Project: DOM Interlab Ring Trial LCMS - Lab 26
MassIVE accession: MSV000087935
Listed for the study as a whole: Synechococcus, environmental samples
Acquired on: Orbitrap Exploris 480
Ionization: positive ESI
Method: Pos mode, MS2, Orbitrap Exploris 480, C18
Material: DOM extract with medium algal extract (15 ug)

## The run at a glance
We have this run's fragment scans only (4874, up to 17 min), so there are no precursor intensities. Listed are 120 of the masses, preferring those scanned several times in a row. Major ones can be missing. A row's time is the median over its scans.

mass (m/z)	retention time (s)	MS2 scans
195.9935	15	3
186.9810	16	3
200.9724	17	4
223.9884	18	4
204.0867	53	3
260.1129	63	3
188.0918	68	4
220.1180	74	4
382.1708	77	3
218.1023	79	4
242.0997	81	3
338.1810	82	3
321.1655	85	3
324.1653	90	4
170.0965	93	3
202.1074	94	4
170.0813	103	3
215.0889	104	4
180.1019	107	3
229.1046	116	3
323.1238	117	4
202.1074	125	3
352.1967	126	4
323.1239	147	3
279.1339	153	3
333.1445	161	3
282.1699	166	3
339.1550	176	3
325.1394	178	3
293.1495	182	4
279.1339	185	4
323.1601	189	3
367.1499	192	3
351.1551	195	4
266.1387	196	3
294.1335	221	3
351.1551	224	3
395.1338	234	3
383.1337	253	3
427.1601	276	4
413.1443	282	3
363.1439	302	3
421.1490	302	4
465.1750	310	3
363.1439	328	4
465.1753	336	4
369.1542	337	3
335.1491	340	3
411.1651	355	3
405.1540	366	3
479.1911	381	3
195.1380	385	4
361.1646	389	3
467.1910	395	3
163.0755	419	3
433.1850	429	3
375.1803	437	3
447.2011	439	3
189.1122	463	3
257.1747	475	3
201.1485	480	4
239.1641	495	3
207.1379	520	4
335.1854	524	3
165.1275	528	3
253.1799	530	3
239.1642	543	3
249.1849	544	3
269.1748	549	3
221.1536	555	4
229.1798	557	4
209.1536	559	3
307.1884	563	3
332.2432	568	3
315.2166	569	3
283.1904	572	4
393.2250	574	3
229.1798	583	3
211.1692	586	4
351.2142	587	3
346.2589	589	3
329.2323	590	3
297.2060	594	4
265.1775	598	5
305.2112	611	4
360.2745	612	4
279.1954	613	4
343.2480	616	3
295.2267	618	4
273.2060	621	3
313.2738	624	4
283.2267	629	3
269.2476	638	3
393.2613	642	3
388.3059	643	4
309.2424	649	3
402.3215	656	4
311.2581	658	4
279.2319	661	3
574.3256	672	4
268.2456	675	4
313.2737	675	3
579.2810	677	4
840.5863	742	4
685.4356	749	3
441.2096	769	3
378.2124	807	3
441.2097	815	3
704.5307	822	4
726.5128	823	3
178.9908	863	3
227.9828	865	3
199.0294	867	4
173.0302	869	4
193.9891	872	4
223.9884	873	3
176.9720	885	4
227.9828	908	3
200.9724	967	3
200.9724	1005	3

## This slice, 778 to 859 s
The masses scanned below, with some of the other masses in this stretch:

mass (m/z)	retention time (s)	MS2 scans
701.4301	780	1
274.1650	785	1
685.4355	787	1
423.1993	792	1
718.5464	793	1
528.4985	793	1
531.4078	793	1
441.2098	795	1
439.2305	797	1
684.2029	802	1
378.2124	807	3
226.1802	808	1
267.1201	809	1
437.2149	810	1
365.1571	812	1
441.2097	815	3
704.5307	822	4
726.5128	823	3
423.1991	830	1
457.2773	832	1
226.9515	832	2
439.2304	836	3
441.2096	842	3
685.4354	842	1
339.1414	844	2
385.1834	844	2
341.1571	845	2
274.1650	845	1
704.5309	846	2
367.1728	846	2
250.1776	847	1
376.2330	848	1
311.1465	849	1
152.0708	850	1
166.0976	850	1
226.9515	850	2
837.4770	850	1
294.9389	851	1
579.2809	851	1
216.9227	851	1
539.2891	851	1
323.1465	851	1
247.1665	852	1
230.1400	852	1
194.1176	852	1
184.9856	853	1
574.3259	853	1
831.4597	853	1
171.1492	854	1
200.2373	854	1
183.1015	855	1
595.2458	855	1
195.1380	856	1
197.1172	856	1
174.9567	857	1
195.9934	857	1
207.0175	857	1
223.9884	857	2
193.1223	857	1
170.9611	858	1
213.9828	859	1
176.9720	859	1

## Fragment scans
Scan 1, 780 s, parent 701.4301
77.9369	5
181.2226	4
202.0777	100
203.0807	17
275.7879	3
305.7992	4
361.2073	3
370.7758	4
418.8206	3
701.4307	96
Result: Ion C42H63NaO5P+, likely [M+Na]+ of C42H63O5P; structure open. Another ion of the same compound would help confirm this. Estimated probability 0.83.

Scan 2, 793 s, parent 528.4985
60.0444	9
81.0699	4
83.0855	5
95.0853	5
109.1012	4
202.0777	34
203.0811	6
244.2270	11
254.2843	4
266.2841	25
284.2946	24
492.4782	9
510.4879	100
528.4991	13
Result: Ion C32H66NO4+, likely [M+H]+ of C32H65NO4; structure open. Estimated probability 0.97. Likely class: Sphingolipids.
Peaks: 60.0444 C2H6NO+ | 83.0855 C6H11+ | 95.0853 C7H11+ | 244.2270 C14H30NO2+ | 254.2843 C17H36N+ | 266.2841 C18H36N+ | 284.2946 C18H38NO+ | 492.4782 C32H62NO2+ loss of 2 H2O | 510.4879 C32H64NO3+ loss of H2O | 528.4991 C32H66NO4+ (precursor)

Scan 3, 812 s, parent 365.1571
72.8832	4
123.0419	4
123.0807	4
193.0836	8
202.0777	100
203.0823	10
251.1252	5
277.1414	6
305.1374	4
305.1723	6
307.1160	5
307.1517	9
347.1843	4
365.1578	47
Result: Candidate ion formulas, none certain: C23H25O2S+ 0.36; C17H26NaO7+ 0.11.

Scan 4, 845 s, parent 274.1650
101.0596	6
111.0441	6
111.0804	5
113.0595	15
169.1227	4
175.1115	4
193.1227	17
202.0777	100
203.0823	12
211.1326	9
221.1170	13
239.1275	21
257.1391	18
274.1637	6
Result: Ion C13H24NO5+, likely [M+NH4]+ of C13H20O5; structure open.

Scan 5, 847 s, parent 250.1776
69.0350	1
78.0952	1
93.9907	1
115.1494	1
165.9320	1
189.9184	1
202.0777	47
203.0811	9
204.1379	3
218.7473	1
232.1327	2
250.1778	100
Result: The ion is C13H25NNaO2+. Another ion of the same compound would help confirm this.

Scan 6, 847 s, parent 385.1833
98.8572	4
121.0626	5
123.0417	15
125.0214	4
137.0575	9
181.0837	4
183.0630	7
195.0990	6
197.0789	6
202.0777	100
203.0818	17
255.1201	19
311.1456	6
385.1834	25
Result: Tentative composition C17H30NaO8+.

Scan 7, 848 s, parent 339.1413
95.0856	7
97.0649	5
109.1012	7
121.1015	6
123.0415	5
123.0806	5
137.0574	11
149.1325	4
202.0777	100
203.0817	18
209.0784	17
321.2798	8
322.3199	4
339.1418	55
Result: Ion C15H24NaO7+, likely [M+Na]+ of C15H24O7; structure open.

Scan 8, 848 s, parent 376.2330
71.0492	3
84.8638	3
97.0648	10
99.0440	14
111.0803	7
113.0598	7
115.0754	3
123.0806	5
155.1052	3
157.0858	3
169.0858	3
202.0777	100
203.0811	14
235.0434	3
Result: Tentative composition C18H34NO7+. Another ion of the same compound would help confirm this.

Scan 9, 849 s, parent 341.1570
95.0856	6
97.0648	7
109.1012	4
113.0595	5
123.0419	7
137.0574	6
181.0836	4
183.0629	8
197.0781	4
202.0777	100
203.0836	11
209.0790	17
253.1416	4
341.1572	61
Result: Tentative composition C15H26NaO7+. A better scan would help confirm this.

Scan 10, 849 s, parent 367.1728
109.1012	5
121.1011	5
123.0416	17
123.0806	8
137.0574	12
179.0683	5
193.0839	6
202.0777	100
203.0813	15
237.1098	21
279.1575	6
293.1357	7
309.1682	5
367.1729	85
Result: Ion C17H28NaO7+, likely [M+Na]+ of C17H28O7; structure open.

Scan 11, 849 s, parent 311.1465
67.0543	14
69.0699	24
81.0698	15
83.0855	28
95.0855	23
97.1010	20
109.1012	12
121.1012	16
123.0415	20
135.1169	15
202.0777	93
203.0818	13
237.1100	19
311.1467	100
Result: Tentative composition C14H24NaO6+. Estimated probability 0.65.
Peaks: 67.0543 C5H7+ | 69.0699 C5H9+ | 81.0698 C6H9+ | 83.0855 C6H11+ | 95.0855 C7H11+ | 97.1010 C7H13+ | 109.1012 C8H13+ | 121.1012 C9H13+ | 123.0415 C5H8NaO2+ | 135.1169 C10H15+ | 237.1100 C11H18NaO4+ loss of C3H6O2 | 311.1467 C14H24NaO6+ (precursor)

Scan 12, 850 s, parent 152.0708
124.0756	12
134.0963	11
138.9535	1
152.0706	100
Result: Ion C8H10NO2+, likely [M+H]+ of C8H9NO2; structure open. Estimated probability 0.91.
Peaks: 124.0756 C7H10NO+ loss of CO | 152.0706 C8H10NO2+ (precursor)

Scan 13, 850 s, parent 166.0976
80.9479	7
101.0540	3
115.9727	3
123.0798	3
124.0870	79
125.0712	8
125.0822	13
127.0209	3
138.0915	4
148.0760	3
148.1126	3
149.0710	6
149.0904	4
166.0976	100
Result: Ion C8H12N3O+, likely [M+H]+ of C8H11N3O; structure open. The call may need more than this one scan. Estimated probability 0.70.
Candidates for C8H11N3O [M+H]+, with the chance of each: N-(2,5-dimethylpyrimidin-4-yl)acetamide, CC(=O)Nc1nc(C)ncc1C (in silico) 0.06 | N-(2,6-dimethylpyrimidin-4-yl)acetamide, CC(=O)Nc1cc(C)nc(C)n1 (in silico) 0.04 | N-(4,6-dimethylpyrimidin-2-yl)acetamide, CC(=O)Nc1nc(C)cc(C)n1 0.04 | other 0.86
Peaks: 124.0870 C6H10N3+ loss of C2H2O | 125.0712 C6H9N2O+ loss of C2H3N | 149.0710 C8H9N2O+ loss of NH3 | 166.0976 C8H12N3O+ (precursor)

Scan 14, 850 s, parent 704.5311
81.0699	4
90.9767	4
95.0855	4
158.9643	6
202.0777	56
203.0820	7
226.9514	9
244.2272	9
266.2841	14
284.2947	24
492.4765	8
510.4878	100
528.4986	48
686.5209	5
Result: [M+H]+ of C38H73NO10; probably Alpha-Galactouronosylceramide II, CCCCCCCCCCCCCCCC(O)C(COC1OC(C(=O)O)C(O)C(O)C1O)NC(=O)C(O)CCCCCCCCCCCC or a near isomer. Estimated probability 0.73.
Peaks: 81.0699 C6H9+ | 95.0855 C7H11+ | 244.2272 C14H30NO2+ | 266.2841 C18H36N+ | 284.2947 C18H38NO+ | 492.4765 C32H62NO2+ | 510.4878 C32H64NO3+ | 528.4986 C32H66NO4+ | 686.5209 C38H72NO9+ loss of H2O

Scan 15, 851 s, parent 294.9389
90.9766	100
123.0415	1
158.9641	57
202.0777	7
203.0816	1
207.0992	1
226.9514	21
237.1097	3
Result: Reads as salt cluster ion. Estimated probability 0.80.

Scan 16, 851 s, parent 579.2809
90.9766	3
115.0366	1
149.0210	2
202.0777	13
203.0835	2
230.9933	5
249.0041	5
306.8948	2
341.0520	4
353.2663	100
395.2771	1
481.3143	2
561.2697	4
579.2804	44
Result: Probably SQMG 16:0, C25H48O11S, as [M+Na]+. Estimated probability 0.86.
Peaks: 249.0041 C6H10NaO7S+ | 353.2663 C19H38NaO4+ | 579.2804 C25H48NaO11S+ (precursor)

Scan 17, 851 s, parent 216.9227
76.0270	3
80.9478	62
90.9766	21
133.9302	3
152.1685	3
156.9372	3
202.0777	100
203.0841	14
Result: Reads as salt cluster ion (C2O2ClF3Na3+). Estimated probability 0.94.

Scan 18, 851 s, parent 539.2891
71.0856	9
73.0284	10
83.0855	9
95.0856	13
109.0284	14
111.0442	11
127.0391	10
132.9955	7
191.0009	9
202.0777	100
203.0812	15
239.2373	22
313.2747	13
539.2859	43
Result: Small ions: 127.0391 C6H7O3+, 111.0442 C6H7O2+, 109.0284 C6H5O2+, 95.0856 C7H11+, 83.0855 C6H11+, 73.0284 C3H5O2+, 71.0856 C5H11+.

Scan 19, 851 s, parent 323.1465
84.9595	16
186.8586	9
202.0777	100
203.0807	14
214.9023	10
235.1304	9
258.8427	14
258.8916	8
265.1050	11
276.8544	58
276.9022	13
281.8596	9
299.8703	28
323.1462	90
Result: Tentative composition C15H24NaO6+. Another ion of the same compound would help confirm this. Some main peaks are unassigned, so the spectrum may be mixed.

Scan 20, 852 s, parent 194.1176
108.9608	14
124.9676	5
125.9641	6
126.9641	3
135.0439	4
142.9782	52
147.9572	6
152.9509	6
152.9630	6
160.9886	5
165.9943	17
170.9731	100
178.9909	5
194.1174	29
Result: Tentative composition C11H16NO2+. Some main peaks are unassigned, so the spectrum may be mixed.

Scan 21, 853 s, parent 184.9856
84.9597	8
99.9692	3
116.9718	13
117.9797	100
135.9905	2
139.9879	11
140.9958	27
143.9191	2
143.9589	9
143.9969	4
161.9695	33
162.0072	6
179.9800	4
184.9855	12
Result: Reads as inorganic or metal-containing ion. Estimated probability 0.80.

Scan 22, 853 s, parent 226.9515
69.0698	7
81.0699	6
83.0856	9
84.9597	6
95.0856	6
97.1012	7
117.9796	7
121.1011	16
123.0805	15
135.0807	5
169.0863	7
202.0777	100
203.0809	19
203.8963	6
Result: Reads as salt cluster ion. A better scan would help confirm this. Estimated probability 0.95.

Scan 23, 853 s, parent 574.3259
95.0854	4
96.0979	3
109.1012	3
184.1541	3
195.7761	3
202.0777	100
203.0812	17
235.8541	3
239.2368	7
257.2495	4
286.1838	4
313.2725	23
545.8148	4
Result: Appears at about the same time as scan 16, and the two masses fit one molecule, C25H48O11S, as [M+Na]+ there and [M+NH4]+ here. Tentatively the lipid SQMG 16:0 (C25H48O11S, [M+NH4]+). Estimated probability 0.51.
Peaks: 239.2368 C16H31O+

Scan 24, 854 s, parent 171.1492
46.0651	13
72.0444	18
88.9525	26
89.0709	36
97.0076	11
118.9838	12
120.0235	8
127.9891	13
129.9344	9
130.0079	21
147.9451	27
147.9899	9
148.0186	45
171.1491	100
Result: Ion C9H19N2O+, likely [M+H]+ of C9H18N2O; structure open.

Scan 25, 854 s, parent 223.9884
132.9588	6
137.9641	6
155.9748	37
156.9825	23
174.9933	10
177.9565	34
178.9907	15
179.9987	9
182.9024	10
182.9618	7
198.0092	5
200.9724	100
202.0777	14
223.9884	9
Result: Reads as inorganic or metal-containing ion. Estimated probability 0.80.

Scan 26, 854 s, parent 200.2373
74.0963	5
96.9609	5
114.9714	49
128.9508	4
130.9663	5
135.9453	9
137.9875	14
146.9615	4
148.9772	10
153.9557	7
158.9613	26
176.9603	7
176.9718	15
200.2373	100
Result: Tentative composition C13H30N+. The call may need more than this one scan.

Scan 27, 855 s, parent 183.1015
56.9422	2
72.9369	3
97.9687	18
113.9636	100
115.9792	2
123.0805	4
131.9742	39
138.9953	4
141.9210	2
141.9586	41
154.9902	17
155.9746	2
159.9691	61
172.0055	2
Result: Reads as inorganic or metal-containing ion. Estimated probability 0.80.

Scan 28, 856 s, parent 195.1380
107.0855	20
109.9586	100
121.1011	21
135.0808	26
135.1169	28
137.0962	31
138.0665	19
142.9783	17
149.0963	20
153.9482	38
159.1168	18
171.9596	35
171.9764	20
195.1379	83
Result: Ion C12H19O2+, likely [M+H]+ of C12H18O2; structure open. Estimated probability 0.80.
Peaks: 107.0855 C8H11+ loss of C4H8O2 | 121.1011 C9H13+ loss of C3H6O2 | 135.0808 C9H11O+ loss of C3H8O | 135.1169 C10H15+ loss of C2H4O2 | 137.0962 C9H13O+ loss of C3H6O | 149.0963 C10H13O+ loss of C2H6O | 159.1168 C12H15+ loss of 2 H2O | 195.1379 C12H19O2+ (precursor)

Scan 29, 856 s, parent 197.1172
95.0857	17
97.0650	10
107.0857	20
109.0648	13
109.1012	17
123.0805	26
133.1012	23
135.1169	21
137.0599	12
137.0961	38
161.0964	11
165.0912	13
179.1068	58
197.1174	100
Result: The ion is C11H17O3+. Estimated probability 1.00.
Peaks: 95.0857 C7H11+ | 97.0650 C6H9O+ | 107.0857 C8H11+ loss of C3H6O3 | 109.0648 C7H9O+ loss of C4H8O2 | 109.1012 C8H13+ loss of C3H4O3 | 123.0805 C8H11O+ loss of C3H6O2 | 133.1012 C10H13+ loss of CH2O2 + H2O | 135.1169 C10H15+ loss of CH2O3 | 137.0599 C8H9O2+ loss of C3H8O | 137.0961 C9H13O+ loss of C2H4O2 | 161.0964 C11H13O+ loss of 2 H2O | 165.0912 C10H13O2+ loss of CH4O | 179.1068 C11H15O2+ loss of H2O | 197.1174 C11H17O3+ (precursor)

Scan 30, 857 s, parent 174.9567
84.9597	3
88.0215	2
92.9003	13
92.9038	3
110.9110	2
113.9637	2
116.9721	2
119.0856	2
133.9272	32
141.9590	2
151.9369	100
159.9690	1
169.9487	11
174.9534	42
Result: Reads as inorganic or metal-containing ion. Estimated probability 0.80.

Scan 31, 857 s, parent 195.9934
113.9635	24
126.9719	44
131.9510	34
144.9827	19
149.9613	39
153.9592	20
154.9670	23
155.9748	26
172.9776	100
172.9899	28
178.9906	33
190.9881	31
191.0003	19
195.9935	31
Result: Reads as inorganic or metal-containing ion. Estimated probability 0.80.

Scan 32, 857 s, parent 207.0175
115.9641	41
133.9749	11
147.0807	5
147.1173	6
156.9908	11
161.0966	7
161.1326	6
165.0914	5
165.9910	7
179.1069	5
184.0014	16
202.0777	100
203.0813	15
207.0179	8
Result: No confident match or formula.

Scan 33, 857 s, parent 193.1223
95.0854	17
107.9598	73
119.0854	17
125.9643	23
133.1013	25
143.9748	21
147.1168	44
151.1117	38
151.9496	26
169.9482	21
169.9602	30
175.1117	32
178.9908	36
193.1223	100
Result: The ion is C12H17O2+. Estimated probability 1.00.
Candidates, with the chance of each: Jasmonic acid, CCC=CCC1C(=O)CCC1CC(=O)O as [M+H-H2O]+ 0.10 | 1-propan-2-yl-1,2,3,3a-tetrahydroindene-4,6-dione, CC(C)C1CCC2C(=O)CC(=O)C=C21 as [M+H]+ 0.04 | CC(C)=CC12C(=O)CC1CCC2C=O as [M+H]+ 0.04 | other 0.82
Peaks: 95.0854 C7H11+ loss of C5H6O2 | 119.0854 C9H11+ loss of C3H6O2 | 133.1013 C10H13+ loss of C2H4O2 | 147.1168 C11H15+ loss of CH2O2 | 151.1117 C10H15O+ loss of C2H2O | 175.1117 C12H15O+ loss of H2O | 193.1223 C12H17O2+ (precursor)

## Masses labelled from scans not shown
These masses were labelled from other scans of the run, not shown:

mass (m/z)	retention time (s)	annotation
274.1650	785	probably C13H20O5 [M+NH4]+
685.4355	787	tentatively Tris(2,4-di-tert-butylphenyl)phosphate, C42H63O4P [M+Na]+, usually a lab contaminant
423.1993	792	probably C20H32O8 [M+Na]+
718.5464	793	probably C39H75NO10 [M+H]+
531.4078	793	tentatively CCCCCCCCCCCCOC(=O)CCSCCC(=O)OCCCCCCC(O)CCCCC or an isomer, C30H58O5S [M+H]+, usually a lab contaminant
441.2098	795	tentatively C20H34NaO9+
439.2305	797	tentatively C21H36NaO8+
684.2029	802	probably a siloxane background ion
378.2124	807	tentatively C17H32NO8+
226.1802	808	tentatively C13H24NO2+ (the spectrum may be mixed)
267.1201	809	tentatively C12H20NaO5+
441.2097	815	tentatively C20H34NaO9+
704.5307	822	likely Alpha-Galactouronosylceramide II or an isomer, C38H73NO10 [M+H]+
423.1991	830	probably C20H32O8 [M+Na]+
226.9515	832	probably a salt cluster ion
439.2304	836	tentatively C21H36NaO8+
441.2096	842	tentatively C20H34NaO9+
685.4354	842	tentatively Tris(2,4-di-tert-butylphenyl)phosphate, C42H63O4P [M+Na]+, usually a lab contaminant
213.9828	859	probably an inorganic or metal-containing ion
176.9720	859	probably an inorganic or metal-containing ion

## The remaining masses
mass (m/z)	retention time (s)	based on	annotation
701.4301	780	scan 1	probably C42H63O5P [M+Na]+
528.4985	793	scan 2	probably C32H65NO4 [M+H]+
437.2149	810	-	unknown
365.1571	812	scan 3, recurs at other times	unknown (perhaps background, or a peak's tail)
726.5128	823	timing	probably [M+Na]+ of the molecule that gives 704.5307 (likely Alpha-Galactouronosylceramide II or an isomer)
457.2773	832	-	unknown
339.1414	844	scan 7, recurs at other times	probably C15H24O7 [M+Na]+ (perhaps background, or a peak's tail)
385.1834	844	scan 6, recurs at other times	tentatively C17H30NaO8+ (perhaps background, or a peak's tail)
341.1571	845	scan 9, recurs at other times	tentatively C15H26NaO7+ (perhaps background, or a peak's tail)
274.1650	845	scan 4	probably C13H20O5 [M+NH4]+
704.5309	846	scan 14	likely Alpha-Galactouronosylceramide II or an isomer, C38H73NO10 [M+H]+
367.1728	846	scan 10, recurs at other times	probably C17H28O7 [M+Na]+ (perhaps background, or a peak's tail)
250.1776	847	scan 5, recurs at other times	probably C13H25NNaO2+ (perhaps background, or a peak's tail)
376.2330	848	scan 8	tentatively C18H34NO7+
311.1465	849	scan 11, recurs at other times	tentatively C14H24NaO6+ (perhaps background, or a peak's tail)
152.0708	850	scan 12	probably C8H9NO2 [M+H]+
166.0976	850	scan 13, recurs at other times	probably C8H11N3O [M+H]+ (perhaps background, or a peak's tail)
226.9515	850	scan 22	probably a salt cluster ion
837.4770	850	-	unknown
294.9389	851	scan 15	probably a salt cluster ion
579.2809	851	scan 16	likely SQMG 16:0, C25H48O11S [M+Na]+
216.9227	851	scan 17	probably a salt cluster ion
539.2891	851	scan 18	unknown
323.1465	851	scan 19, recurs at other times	tentatively C15H24NaO6+ (the spectrum may be mixed) (perhaps background, or a peak's tail)
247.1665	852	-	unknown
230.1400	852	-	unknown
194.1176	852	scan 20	tentatively C11H16NO2+ (the spectrum may be mixed)
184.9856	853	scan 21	probably an inorganic or metal-containing ion
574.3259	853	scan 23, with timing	probably [M+NH4]+ of the molecule that gives 579.2809 (likely SQMG 16:0)
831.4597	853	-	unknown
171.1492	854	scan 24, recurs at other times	probably C9H18N2O [M+H]+ (perhaps background, or a peak's tail)
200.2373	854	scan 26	tentatively C13H30N+
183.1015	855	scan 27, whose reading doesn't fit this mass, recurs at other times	unknown (perhaps background, or a peak's tail)
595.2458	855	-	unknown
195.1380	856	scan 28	probably C12H18O2 [M+H]+
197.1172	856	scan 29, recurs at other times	C11H17O3+ (perhaps background, or a peak's tail)
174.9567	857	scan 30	probably an inorganic or metal-containing ion
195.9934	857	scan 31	probably an inorganic or metal-containing ion
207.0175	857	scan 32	unknown
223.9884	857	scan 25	probably an inorganic or metal-containing ion
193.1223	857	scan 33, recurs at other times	C12H17O2+ (perhaps background, or a peak's tail)
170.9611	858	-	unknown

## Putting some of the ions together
- At 822 s, 2 masses probably come from one molecule, likely Alpha-Galactouronosylceramide II or an isomer (C38H73NO10): 704.5307 [M+H]+ and 726.5128 [M+Na]+.
- At 851 s, 2 masses probably come from one molecule, likely SQMG 16:0 (C25H48O11S): 579.2809 [M+Na]+ and 574.3259 [M+NH4]+.